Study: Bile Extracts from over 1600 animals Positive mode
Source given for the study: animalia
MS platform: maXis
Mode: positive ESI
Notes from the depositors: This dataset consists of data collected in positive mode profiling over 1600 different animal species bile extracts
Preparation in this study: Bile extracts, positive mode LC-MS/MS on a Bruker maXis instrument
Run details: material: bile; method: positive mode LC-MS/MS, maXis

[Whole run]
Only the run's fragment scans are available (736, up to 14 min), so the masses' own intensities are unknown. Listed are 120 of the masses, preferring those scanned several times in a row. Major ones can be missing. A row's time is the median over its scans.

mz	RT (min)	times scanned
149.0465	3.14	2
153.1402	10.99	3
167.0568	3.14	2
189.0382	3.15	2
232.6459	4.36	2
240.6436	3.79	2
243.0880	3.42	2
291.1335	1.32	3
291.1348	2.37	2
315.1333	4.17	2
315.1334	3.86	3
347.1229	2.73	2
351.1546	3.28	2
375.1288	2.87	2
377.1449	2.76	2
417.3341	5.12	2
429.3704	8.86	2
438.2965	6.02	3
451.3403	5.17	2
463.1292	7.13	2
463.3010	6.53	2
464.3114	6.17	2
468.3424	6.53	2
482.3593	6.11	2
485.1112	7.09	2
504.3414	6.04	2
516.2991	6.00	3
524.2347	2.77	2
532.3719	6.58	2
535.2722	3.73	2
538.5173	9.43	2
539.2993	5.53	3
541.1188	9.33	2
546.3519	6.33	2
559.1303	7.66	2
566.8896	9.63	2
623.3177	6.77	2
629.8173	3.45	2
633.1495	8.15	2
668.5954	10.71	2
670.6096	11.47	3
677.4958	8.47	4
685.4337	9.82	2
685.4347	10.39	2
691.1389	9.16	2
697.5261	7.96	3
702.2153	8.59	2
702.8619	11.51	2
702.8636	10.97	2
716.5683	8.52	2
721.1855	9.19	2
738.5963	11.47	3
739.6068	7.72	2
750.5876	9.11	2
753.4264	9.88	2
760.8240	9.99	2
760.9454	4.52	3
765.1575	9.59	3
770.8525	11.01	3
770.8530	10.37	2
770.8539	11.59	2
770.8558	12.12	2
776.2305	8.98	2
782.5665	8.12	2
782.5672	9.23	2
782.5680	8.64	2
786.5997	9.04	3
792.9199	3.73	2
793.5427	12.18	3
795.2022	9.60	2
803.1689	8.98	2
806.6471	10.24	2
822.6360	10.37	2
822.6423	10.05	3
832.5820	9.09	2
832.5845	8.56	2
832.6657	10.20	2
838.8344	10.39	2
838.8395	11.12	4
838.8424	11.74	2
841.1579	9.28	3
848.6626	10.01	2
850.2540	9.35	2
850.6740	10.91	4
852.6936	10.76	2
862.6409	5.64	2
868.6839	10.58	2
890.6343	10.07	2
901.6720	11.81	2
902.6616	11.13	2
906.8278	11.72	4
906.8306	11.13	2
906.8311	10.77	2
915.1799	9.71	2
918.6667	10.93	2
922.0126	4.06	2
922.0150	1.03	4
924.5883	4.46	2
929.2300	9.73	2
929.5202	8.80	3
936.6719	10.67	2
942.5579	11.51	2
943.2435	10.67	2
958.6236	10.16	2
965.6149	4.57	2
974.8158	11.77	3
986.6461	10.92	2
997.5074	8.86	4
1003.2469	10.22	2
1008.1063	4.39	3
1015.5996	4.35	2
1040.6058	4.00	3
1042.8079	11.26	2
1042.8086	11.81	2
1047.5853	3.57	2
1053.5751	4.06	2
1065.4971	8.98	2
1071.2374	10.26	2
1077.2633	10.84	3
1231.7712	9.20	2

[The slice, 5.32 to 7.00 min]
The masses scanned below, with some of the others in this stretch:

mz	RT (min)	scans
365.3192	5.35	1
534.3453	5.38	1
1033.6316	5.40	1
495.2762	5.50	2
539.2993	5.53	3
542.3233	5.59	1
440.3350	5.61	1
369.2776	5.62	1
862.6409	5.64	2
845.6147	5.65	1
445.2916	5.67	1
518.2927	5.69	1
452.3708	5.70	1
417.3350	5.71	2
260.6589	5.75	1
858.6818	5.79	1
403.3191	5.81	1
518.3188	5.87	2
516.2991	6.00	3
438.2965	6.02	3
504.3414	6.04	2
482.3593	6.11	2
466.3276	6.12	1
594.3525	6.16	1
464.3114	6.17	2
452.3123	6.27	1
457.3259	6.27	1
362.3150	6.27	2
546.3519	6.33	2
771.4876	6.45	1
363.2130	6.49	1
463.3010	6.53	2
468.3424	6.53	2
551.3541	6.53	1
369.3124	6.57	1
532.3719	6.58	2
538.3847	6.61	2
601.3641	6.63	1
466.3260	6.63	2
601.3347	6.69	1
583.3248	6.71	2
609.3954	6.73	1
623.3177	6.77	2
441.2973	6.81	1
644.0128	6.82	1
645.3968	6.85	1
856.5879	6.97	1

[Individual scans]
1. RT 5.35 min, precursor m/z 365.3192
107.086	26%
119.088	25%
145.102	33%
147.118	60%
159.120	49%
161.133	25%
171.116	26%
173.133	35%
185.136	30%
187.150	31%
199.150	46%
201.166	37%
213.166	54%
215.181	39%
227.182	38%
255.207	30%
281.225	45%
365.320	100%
Ion formula probably C27H41+. Estimated probability 0.79.
Annotated peaks: 365.320 = C27H41+ (precursor); 281.225 = C21H29+ (loss of C6H12); 227.182 = C17H23+; 215.181 = C16H23+; 213.166 = C16H21+; 201.166 = C15H21+; 199.150 = C15H19+; 187.150 = C14H19+; 173.133 = C13H17+; 171.116 = C13H15+; 161.133 = C12H17+; 147.118 = C11H15+; 145.102 = C11H13+; 107.086 = C8H11+

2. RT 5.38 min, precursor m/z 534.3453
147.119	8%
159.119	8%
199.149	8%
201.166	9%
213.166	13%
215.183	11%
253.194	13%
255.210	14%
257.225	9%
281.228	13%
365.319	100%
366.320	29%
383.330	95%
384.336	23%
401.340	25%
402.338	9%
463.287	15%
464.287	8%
Ion formula probably C27H52NO7S+.

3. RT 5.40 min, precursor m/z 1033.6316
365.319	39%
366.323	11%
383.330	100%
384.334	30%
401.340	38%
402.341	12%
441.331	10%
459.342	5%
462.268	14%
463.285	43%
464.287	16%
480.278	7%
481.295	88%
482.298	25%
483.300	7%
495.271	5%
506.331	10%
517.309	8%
Ion formula probably C54H97O14S2+. Estimated probability 0.57.
Annotated peaks: 401.340 = C27H45O2+; 383.330 = C27H43O+; 365.319 = C27H41+

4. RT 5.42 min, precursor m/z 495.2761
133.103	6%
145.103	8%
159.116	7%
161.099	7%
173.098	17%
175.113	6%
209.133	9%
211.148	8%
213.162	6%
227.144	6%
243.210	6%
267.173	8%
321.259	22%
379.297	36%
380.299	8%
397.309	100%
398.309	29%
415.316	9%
Ion formula probably C27H43O6S+. Estimated probability 0.65.
Annotated peaks: 397.309 = C27H41O2+ (loss of H2O4S); 267.173 = C19H23O+; 243.210 = C18H27+; 227.144 = C16H19O+; 213.162 = C16H21+; 211.148 = C16H19+; 209.133 = C16H17+; 175.113 = C12H15O+; 161.099 = C8H17OS+; 159.116 = C12H15+; 145.103 = C11H13+; 133.103 = C7H17S+

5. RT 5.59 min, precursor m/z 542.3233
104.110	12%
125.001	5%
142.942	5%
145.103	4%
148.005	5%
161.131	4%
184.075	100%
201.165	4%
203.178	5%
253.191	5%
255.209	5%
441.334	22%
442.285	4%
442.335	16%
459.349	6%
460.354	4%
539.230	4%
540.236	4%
Likely formula C28H48NO7P ([M+H]+, ion C28H49NO7P+). Estimated probability 0.90.
Annotated peaks: 442.335 = C28H44NO3+; 255.209 = C19H27+; 253.191 = C12H30O3P+; 203.178 = C15H23+; 201.165 = C15H21+; 161.131 = C12H17+; 145.103 = C11H13+; 125.001 = C2H6O4P+

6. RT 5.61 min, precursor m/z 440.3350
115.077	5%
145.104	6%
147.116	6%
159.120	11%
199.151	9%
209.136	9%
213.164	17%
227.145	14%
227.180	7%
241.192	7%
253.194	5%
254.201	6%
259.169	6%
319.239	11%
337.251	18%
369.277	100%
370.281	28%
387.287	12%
Level 3: C25H42O5 | [M+NH4]+ | Cholic Acid, Methyl Ester or isomer | C1CC(C(C)CCC(=O)OC)C2(C)C(O)CC3C(C(O)CC4CC(O)CCC43C)C12.
Annotated peaks: 387.287 = C25H39O3+ (loss of 2 H2O + NH3); 369.277 = C25H37O2+; 337.251 = C24H33O+; 213.164 = C16H21+; 115.077 = C6H11O2+

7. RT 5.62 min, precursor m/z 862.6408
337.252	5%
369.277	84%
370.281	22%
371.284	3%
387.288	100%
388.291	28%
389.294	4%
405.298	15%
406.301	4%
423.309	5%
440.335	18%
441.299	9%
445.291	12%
Elutes with scan 6, and the two masses fit one molecule, C25H42O5, as [M+NH4]+ there and [2M+NH4]+ here. The ion is then C50H88NO10+.
Annotated peaks: 445.291 = C34H37+; 441.299 = C28H41O4+; 405.298 = C25H41O4+; 387.288 = C25H39O3+; 369.277 = C25H37O2+; 337.252 = C24H33O+

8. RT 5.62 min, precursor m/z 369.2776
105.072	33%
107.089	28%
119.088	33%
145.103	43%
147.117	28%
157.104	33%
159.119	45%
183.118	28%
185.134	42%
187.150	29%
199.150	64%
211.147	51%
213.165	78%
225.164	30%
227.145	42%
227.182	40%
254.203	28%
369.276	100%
The ion is C25H37O2+. Possibly formed in the source. Estimated probability 1.00.
Annotated peaks: 369.276 = C25H37O2+ (precursor); 227.182 = C17H23+; 227.145 = C16H19O+; 225.164 = C17H21+; 213.165 = C16H21+; 211.147 = C16H19+; 199.150 = C15H19+; 187.150 = C14H19+; 185.134 = C14H17+; 183.118 = C14H15+; 159.119 = C12H15+; 147.117 = C11H15+; 145.103 = C11H13+

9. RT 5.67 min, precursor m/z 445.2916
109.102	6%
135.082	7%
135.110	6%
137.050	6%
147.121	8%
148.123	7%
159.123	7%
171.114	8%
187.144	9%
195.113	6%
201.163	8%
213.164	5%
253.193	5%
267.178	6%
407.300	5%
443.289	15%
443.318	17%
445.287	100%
Elutes with scan 6, and together they fit one molecule, C25H42O5, as [M+NH4]+ there and [M+Na]+ here. Going by this scan only: Low-mass fragments fit 109.102 C8H13+. No confident formula. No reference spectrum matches.

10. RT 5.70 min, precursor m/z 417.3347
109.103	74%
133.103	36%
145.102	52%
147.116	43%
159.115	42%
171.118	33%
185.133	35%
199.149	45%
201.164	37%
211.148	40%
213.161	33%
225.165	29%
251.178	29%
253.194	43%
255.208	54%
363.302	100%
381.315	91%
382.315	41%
The ion is C27H45O3+. Estimated probability 0.96. Likely class: Steroids and steroid derivatives. A better scan would help confirm this.
Annotated peaks: 381.315 = C27H41O+ (loss of 2 H2O); 363.302 = C27H39+ (loss of 3 H2O); 225.165 = C17H21+; 211.148 = C16H19+; 201.164 = C15H21+; 199.149 = C15H19+; 185.133 = C14H17+; 171.118 = C13H15+; 147.116 = C11H15+; 145.102 = C11H13+; 133.103 = C10H13+; 109.103 = C8H13+

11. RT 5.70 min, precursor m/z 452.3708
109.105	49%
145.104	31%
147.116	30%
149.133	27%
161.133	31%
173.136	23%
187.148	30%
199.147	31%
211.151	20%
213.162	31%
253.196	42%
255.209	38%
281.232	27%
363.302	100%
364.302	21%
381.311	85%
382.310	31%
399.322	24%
The ion is C27H50NO4+. Much of the strong signal is not assigned to this ion.

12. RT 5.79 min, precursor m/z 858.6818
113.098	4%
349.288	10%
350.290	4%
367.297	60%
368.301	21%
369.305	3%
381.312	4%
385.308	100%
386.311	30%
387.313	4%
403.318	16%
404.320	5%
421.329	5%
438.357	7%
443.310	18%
Ion formula probably C52H92NO8+. Another ion of the same compound would help confirm this. Estimated probability 0.86.
Annotated peaks: 438.357 = C26H48NO4+; 421.329 = C26H45O4+; 403.318 = C26H43O3+; 385.308 = C26H41O2+; 367.297 = C26H39O+; 349.288 = C26H37+

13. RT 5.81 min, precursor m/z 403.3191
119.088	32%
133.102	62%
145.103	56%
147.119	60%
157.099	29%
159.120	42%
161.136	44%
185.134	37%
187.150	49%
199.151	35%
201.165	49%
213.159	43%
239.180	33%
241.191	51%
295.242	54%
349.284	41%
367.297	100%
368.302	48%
The ion is C26H43O3+.

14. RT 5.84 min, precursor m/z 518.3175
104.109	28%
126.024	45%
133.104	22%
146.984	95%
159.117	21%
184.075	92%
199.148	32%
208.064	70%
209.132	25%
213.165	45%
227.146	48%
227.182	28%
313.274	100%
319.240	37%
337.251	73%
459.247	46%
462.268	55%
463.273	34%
Ion formula probably C24H50NNaO7P+. Estimated probability 0.88. Likely class: Glycerophospholipids.
Annotated peaks: 459.247 = C21H41NaO7P+ (loss of C3H9N); 313.274 = C19H37O3+; 227.182 = C17H23+; 227.146 = C16H19O+; 213.165 = C16H21+; 159.117 = C12H15+; 146.984 = C4H4O4P+

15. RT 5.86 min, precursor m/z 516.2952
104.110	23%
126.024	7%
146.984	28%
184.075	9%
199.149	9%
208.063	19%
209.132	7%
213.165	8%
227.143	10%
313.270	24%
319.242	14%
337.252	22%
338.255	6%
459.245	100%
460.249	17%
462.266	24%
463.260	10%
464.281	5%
[M+H]+ of C26H45NO7S; probably Taurocholic acid, CC(CCC(=O)NCCS(=O)(=O)O)C1CCC2C3C(O)CC4CC(O)CCC4(C)C3CC(O)C12C or a near isomer. A better scan would help confirm this. Estimated probability 0.77.
Annotated peaks: 459.245 = C23H39O7S+ (loss of C3H7N); 337.252 = C24H33O+; 319.242 = C24H31+; 227.143 = C16H19O+; 213.165 = C16H21+; 209.132 = C16H17+; 199.149 = C15H19+; 184.075 = C12H10NO+; 126.024 = C2H8NO3S+
Chance of each structure for C26H45NO7S [M+H]+: Taurocholic acid, CC(CCC(=O)NCCS(=O)(=O)O)C1CCC2C3C(O)CC4CC(O)CCC4(C)C3CC(O)C12C: 0.27; CC(CCC(=O)NCCS(=O)(=O)O)C1CCC2C3(O)CCC4CC(O)CCC4(C)C3CC(O)C12C: 0.10; CC(CCC(=O)NCCS(=O)(=O)O)C1C(O)CC2C3C(O)CC4CC(O)CCC4(C)C3CCC21C: 0.03; none of these: 0.60

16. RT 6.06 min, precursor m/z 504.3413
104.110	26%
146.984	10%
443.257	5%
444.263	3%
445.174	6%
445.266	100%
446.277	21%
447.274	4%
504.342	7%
A weak lead: LPC O-16:0, C24H52NO6P, [M+Na]+. Estimated probability 0.61.
Annotated peaks: 504.342 = C24H52NNaO6P+ (precursor); 445.266 = C21H43NaO6P+ (loss of C3H9N)

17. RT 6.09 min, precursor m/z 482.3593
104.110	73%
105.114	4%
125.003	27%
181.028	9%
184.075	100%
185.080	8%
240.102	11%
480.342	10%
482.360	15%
Appears at about the same time as scan 16, and together they fit one molecule, C24H52NO6P, as [M+Na]+ there and [M+H]+ here. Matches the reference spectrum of LPC O-16:0: C24H52NO6P, ion [M+H]+.

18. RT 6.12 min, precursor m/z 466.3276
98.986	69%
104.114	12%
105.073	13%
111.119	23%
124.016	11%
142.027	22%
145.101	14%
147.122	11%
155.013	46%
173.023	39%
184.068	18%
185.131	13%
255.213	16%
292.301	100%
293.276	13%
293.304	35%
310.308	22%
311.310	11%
Ion formula probably C23H49NO6P+. A better scan would help confirm this.

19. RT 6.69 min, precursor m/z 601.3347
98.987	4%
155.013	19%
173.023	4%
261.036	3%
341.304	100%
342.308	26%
Likely the lipid LPI 18:0 (C27H53O12P, [M+H]+). Estimated probability 0.78.
Annotated peaks: 341.304 = C21H41O3+

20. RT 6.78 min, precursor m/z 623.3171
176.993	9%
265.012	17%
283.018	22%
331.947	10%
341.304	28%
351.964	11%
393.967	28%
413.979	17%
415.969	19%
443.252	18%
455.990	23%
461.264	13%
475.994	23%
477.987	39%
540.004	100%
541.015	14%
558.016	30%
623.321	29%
Elutes with scan 19, and the two masses fit one molecule, C27H53O12P, as [M+H]+ there and [M+Na]+ here. That would make the ion C27H53NaO12P+.

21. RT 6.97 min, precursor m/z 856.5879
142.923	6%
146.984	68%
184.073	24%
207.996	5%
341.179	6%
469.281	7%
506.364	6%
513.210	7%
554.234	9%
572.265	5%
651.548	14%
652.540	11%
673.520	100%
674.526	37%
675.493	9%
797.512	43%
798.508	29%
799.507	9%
Likely formula C48H84NO8P ([M+Na]+, ion C48H84NNaO8P+). A better scan would help confirm this. Estimated probability 0.80.
Annotated peaks: 798.508 = C44H74NNaO8P+ (loss of C4H10); 797.512 = C45H75NaO8P+ (loss of C3H9N); 146.984 = C4H4O4P+

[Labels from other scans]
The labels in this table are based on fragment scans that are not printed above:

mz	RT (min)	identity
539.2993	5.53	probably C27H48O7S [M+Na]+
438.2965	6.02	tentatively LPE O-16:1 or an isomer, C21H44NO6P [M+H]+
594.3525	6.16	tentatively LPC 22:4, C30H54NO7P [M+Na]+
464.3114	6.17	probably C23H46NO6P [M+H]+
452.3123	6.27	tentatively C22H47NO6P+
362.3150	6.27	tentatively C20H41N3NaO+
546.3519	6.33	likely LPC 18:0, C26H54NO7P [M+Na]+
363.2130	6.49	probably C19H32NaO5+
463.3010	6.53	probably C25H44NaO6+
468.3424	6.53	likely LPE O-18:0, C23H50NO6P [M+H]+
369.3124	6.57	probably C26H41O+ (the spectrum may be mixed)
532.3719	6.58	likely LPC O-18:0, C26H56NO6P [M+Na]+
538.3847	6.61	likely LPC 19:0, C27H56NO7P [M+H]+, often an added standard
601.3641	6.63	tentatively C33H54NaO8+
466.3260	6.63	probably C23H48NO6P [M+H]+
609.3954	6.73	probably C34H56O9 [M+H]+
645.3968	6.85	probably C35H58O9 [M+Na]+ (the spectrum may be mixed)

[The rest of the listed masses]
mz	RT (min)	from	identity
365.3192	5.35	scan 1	tentatively C27H41+
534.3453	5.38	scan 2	tentatively C27H52NO7S+
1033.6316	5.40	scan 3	tentatively C54H97O14S2+
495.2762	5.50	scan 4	tentatively C27H43O6S+
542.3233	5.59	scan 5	probably C28H48NO7P [M+H]+
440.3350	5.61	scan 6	tentatively Cholic Acid, Methyl Ester or an isomer, C25H42O5 [M+NH4]+
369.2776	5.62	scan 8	C25H37O2+
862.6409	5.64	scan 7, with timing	probably [2M+NH4]+ of the molecule that gives 440.3350 (tentatively Cholic Acid, Methyl Ester or an isomer)
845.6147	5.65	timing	probably [2M+H]+ of the molecule that gives 440.3350 (tentatively Cholic Acid, Methyl Ester or an isomer)
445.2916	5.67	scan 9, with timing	probably [M+Na]+ of the molecule that gives 440.3350 (tentatively Cholic Acid, Methyl Ester or an isomer)
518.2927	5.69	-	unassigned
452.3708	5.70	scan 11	probably C27H50NO4+ (the spectrum may be mixed)
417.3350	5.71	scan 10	probably C27H45O3+
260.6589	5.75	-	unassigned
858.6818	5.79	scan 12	tentatively C52H92NO8+
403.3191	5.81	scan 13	probably C26H43O3+
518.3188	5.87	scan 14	tentatively C24H50NNaO7P+
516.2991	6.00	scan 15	likely Taurocholic acid or an isomer, C26H45NO7S [M+H]+
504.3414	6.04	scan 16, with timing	probably [M+Na]+ of the molecule that gives 482.3593 (putatively LPC O-16:0)
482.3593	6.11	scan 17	putatively LPC O-16:0, C24H52NO6P [M+H]+
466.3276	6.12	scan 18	tentatively C23H49NO6P+
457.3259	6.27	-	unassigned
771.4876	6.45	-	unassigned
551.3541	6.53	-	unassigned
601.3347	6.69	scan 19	likely LPI 18:0, C27H53O12P [M+H]+
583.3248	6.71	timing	probably [M+H-H2O]+ of the molecule that gives 601.3347 (likely LPI 18:0)
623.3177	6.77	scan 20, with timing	probably [M+Na]+ of the molecule that gives 601.3347 (likely LPI 18:0)
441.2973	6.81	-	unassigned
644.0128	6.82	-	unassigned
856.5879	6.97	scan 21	probably C48H84NO8P [M+Na]+

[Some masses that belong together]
- At 5.61 min, 4 masses probably come from one molecule, tentatively Cholic Acid, Methyl Ester or an isomer (C25H42O5): 440.3350 [M+NH4]+, 445.2916 [M+Na]+, 845.6147 [2M+H]+ and 862.6409 [2M+NH4]+.
- At 6.11 min, 2 masses probably come from one molecule, putatively LPC O-16:0 (C24H52NO6P): 482.3593 [M+H]+ and 504.3414 [M+Na]+.
- At 6.69 min, 3 masses probably come from one molecule, likely LPI 18:0 (C27H53O12P): 601.3347 [M+H]+, 623.3177 [M+Na]+ and 583.3248 [M+H-H2O]+.